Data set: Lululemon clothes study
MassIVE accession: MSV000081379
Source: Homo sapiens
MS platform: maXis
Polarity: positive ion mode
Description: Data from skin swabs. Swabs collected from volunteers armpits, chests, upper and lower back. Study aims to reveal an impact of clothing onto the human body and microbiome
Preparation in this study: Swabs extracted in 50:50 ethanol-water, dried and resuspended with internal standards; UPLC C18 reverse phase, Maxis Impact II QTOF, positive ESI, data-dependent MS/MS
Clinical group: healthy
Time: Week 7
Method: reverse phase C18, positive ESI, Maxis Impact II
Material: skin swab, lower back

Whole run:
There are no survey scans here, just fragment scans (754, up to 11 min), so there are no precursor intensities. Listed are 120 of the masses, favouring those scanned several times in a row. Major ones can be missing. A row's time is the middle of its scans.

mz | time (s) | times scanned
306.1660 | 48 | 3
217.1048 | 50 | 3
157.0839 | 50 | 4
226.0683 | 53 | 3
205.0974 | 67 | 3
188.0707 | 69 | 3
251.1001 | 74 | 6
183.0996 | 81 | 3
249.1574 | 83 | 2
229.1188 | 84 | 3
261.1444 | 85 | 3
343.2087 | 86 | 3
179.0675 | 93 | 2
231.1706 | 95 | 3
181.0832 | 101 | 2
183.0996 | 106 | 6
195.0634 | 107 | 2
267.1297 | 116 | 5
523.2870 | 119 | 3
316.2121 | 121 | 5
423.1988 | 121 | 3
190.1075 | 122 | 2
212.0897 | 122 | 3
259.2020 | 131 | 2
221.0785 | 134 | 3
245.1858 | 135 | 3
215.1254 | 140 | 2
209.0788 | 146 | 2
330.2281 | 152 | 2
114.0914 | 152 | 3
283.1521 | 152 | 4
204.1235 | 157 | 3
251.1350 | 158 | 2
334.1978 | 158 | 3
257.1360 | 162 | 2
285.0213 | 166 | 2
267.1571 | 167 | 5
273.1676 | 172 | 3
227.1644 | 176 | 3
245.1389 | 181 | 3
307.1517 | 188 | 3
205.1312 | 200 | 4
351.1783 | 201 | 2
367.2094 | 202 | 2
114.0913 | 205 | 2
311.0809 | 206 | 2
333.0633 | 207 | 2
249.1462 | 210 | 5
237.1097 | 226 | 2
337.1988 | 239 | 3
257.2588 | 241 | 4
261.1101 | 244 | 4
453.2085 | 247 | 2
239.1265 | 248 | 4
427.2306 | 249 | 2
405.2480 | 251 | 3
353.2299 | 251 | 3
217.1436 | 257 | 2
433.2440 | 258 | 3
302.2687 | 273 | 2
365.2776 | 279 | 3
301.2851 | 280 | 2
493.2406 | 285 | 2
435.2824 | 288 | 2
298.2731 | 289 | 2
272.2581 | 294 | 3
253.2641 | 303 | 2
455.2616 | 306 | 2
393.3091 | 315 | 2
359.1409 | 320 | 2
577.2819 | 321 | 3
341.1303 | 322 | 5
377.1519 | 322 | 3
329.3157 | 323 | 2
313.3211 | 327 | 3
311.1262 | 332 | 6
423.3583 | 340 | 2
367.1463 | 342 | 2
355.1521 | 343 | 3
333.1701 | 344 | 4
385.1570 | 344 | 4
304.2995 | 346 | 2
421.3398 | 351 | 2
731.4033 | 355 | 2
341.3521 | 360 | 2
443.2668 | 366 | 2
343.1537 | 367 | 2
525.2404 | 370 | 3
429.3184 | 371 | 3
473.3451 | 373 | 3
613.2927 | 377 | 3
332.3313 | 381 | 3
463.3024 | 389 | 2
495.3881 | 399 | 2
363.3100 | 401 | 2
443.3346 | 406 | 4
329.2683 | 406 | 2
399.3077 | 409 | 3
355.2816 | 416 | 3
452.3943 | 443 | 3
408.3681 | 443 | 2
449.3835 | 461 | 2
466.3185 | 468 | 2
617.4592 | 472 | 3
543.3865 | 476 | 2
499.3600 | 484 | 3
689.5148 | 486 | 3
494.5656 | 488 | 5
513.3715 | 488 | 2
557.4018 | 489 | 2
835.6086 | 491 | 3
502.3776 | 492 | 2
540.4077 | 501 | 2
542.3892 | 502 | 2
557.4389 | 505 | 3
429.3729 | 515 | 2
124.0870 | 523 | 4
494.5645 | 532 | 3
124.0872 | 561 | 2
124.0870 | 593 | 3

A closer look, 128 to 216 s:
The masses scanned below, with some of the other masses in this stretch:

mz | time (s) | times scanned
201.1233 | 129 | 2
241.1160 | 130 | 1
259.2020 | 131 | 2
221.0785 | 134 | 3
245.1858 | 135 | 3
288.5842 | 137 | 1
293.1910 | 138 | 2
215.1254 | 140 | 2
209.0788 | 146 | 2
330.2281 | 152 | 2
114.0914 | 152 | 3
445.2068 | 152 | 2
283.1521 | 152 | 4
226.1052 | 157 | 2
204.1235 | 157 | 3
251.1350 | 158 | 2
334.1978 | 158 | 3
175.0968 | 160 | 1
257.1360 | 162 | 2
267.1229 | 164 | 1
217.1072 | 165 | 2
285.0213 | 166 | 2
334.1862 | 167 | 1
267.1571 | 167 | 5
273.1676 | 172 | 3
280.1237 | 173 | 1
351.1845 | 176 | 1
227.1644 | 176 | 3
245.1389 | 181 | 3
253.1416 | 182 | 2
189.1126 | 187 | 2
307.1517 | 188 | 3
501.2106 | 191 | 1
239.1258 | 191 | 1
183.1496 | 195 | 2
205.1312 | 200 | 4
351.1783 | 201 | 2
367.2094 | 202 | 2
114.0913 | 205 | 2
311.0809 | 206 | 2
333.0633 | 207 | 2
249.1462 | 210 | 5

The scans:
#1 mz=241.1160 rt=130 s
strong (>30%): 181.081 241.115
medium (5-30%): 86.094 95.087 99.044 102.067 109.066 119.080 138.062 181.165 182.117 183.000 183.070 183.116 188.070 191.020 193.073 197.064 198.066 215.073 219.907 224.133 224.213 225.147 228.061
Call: By mass alone: 119.080 C4H11N2O2+. No formula scored well. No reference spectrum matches.

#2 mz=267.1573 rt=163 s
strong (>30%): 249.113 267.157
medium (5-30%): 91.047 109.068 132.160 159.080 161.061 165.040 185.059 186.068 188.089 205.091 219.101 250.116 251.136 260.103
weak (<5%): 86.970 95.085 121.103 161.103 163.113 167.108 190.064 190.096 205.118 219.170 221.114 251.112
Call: Best ion formula, uncertain: C15H23O4+. A better scan would help confirm this.

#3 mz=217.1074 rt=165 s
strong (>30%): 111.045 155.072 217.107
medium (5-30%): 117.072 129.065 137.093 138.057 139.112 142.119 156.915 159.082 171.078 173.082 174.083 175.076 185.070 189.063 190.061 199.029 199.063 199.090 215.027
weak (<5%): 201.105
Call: The ion is C10H17O5+. A better scan would help confirm this.

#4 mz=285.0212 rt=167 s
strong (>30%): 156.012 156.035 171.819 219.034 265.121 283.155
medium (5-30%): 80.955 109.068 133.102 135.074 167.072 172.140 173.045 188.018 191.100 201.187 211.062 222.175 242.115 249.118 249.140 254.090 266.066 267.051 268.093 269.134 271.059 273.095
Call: The ion is C10H10ClN4O2S+. A better scan would help confirm this. Much of the strong signal is not assigned to this ion.

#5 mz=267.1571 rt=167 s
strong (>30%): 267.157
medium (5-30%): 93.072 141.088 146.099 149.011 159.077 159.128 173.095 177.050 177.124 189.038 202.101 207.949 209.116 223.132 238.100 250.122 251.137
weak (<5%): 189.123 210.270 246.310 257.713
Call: Best ion formula, uncertain: C15H23O4+. A better scan would help confirm this.

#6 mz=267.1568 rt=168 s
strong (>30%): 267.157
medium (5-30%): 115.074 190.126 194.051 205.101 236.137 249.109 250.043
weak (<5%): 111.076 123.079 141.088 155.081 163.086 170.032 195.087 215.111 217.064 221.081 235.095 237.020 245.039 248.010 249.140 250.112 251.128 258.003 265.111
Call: Best ion formula, uncertain: C15H23O4+. A better scan would help confirm this.

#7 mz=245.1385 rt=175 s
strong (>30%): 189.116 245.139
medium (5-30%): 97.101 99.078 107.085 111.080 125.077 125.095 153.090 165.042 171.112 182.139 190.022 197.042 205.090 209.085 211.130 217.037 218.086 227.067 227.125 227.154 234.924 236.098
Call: Best ion formula, uncertain: C12H21O5+. A better scan would help confirm this.

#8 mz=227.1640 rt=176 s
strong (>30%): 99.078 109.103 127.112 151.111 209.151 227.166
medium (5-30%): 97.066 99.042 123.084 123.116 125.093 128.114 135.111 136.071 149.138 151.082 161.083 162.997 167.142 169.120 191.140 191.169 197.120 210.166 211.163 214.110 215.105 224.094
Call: Best ion formula, uncertain: C13H23O3+.

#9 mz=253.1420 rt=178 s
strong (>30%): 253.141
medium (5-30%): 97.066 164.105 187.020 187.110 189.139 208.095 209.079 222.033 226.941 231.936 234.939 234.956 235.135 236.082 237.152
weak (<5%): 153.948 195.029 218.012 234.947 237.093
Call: Best ion formula, uncertain: C12H22NaO4+. A better scan would help confirm this.

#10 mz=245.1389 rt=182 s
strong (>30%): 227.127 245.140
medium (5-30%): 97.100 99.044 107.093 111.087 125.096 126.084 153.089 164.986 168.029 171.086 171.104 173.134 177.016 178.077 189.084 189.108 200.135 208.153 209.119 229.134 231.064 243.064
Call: Best ion formula, uncertain: C12H21O5+. A better scan would help confirm this. Much of the strong signal is not assigned to this ion.

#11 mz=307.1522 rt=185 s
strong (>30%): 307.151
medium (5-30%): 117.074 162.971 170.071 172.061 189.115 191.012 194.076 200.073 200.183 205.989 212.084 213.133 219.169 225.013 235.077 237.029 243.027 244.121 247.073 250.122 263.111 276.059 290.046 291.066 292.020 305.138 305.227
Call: Best ion formula, uncertain: C17H23O5+. A better scan would help confirm this. Much of the strong signal is not assigned to this ion.

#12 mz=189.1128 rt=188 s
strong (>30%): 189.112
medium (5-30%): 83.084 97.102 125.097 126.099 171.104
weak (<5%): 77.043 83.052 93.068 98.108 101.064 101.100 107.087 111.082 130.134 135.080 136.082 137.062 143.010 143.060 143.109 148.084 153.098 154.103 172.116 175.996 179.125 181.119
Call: C9H17O4+; most likely C9H16O4 as [M+H]+. No structure assigned. A better scan would help confirm this.
Assigned peaks:
- 83.084: C6H11+
- 93.068: C7H9+
- 97.102: C7H13+ (C2H4O4 lost)
- 107.087: C8H11+
- 111.082: C7H11O+ (C2H6O3 lost)
- 125.097: C8H13O+ (CH2O2 + H2O lost)
- 135.080: C9H11O+ (3 H2O lost)
- 189.112: C9H17O4+ precursor

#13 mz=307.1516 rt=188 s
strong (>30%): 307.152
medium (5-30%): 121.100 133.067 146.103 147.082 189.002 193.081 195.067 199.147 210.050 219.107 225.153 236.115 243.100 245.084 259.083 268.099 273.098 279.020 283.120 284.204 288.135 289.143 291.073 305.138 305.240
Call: Best ion formula, uncertain: C17H23O5+. A better scan would help confirm this.

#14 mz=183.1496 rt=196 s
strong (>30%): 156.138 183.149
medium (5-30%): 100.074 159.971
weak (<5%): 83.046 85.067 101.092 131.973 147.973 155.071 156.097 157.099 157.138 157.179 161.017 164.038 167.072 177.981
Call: C10H19N2O+; most likely C10H18N2O as [M+H]+. No structure assigned. A better scan would help confirm this.
Assigned peaks:
- 100.074: C5H10NO+ (C5H9N lost)
- 156.138: C9H18NO+ (HCN lost)
- 183.149: C10H19N2O+ precursor

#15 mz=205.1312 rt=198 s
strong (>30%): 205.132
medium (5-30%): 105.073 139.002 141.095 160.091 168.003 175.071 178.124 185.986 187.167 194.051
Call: Elutes with scan 14, and the two masses fit one molecule, C10H18N2O, as [M+H]+ there and [M+Na]+ here. The ion is then C10H18N2NaO+.

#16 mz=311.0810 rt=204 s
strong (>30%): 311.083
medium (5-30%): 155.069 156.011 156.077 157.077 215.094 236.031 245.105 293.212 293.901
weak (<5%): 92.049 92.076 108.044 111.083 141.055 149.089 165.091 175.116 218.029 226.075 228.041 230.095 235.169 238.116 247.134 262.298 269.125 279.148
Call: Tentatively Sulfadimethoxine, COc1cc(NS(=O)(=O)c2ccc(N)cc2)nc(OC)n1 (C12H14N4O4S, [M+H]+). Likely class: Benzene and substituted derivatives.
Assigned peaks:
- 92.049: C6H6N+
- 108.044: C6H6NO+
- 141.055: C7H9O3+
- 156.011: C6H6NO2S+
- 156.077: C6H10N3O2+
- 157.077: C10H9N2+
- 165.091: C10H13O2+
- 218.029: C11H8NO2S+ (CH7N3O2 lost)
- 228.041: C11H6N3O3+
- 230.095: C12H12N3O2+ (H3NO2S lost)
- 245.105: C12H13N4O2+ (H2O2S lost)
- 311.083: C12H15N4O4S+ precursor
Chance of each structure for C12H14N4O4S [M+H]+:
- Sulfadimethoxine, COc1cc(NS(=O)(=O)c2ccc(N)cc2)nc(OC)n1, p=0.56
- Sulfadoxine, COc1ncnc(NS(=O)(=O)c2ccc(N)cc2)c1OC, p=0.18
- sulphamoprine, COc1cc(OC)nc(NS(=O)(=O)c2ccc(N)cc2)n1, p=0.05
- none of these, p=0.21

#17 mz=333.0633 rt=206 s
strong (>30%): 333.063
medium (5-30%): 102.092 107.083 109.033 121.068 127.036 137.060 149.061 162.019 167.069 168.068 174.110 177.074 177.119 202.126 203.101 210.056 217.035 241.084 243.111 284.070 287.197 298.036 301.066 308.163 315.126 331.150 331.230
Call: Elutes with scan 16, and the two masses fit one molecule, C12H14N4O4S, as [M+H]+ there and [M+Na]+ here. The ion is then C12H14N4NaO4S+.

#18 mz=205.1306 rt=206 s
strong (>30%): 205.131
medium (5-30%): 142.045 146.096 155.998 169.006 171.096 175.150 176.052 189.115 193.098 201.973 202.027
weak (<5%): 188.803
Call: Appears at about the same time as scan 14, and together they fit one molecule, C10H18N2O, as [M+H]+ there and [M+Na]+ here. So this ion is probably C10H18N2NaO+.

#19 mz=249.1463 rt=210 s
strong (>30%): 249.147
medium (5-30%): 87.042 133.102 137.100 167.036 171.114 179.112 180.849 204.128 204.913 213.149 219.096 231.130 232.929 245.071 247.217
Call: The ion is C13H22NaO3+. This ion alone may not settle the call.

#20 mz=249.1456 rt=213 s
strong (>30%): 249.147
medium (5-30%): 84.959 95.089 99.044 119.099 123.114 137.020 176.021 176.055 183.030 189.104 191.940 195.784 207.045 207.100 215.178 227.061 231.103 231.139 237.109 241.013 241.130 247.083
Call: Best ion formula, uncertain: C13H22NaO3+. This ion alone may not settle the call.

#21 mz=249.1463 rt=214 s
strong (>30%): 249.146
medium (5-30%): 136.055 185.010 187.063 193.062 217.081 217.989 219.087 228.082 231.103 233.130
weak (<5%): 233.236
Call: Best ion formula, uncertain: C13H22NaO3+. This ion alone may not settle the call.

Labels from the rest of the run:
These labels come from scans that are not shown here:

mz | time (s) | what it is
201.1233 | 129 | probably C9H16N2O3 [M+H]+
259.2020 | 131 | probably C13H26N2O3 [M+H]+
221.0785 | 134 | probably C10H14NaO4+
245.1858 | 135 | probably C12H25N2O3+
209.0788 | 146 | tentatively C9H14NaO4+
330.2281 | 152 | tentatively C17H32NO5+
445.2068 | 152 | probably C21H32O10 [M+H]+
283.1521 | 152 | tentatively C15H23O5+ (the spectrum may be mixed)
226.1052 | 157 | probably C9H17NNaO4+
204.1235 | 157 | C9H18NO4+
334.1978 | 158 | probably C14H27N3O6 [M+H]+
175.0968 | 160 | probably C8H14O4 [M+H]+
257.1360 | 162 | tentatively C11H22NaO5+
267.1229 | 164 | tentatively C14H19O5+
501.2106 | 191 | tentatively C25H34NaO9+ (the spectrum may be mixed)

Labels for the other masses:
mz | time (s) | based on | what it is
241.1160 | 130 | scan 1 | unknown
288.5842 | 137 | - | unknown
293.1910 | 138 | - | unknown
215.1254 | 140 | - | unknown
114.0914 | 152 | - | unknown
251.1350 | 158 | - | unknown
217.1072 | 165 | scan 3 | probably C10H17O5+
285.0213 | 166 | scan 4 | probably C10H10ClN4O2S+ (the spectrum may be mixed)
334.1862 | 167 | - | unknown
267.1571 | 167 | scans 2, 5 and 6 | tentatively C15H23O4+
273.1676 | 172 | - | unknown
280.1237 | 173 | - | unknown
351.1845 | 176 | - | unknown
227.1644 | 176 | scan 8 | tentatively C13H23O3+
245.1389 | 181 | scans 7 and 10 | tentatively C12H21O5+
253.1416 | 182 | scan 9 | tentatively C12H22NaO4+
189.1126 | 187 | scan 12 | probably C9H16O4 [M+H]+
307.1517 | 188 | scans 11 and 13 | tentatively C17H23O5+ (the spectrum may be mixed)
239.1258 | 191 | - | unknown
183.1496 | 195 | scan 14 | probably C10H18N2O [M+H]+
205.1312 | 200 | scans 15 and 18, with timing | probably [M+Na]+ of the molecule that gives 183.1496 (C10H18N2O)
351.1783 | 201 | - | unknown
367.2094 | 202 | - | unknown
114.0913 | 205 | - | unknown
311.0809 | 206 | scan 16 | tentatively Sulfadimethoxine, C12H14N4O4S [M+H]+, often an added standard
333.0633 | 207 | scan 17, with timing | probably [M+Na]+ of the molecule that gives 311.0809 (tentatively Sulfadimethoxine), often an added standard
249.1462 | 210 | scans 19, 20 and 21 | probably C13H22NaO3+

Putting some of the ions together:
- At 195 s, 2 masses probably come from one molecule, C10H18N2O: 183.1496 [M+H]+ and 205.1312 [M+Na]+.
- At 206 s, 2 masses probably come from one molecule, tentatively Sulfadimethoxine (C12H14N4O4S), often an added standard: 311.0809 [M+H]+ and 333.0633 [M+Na]+.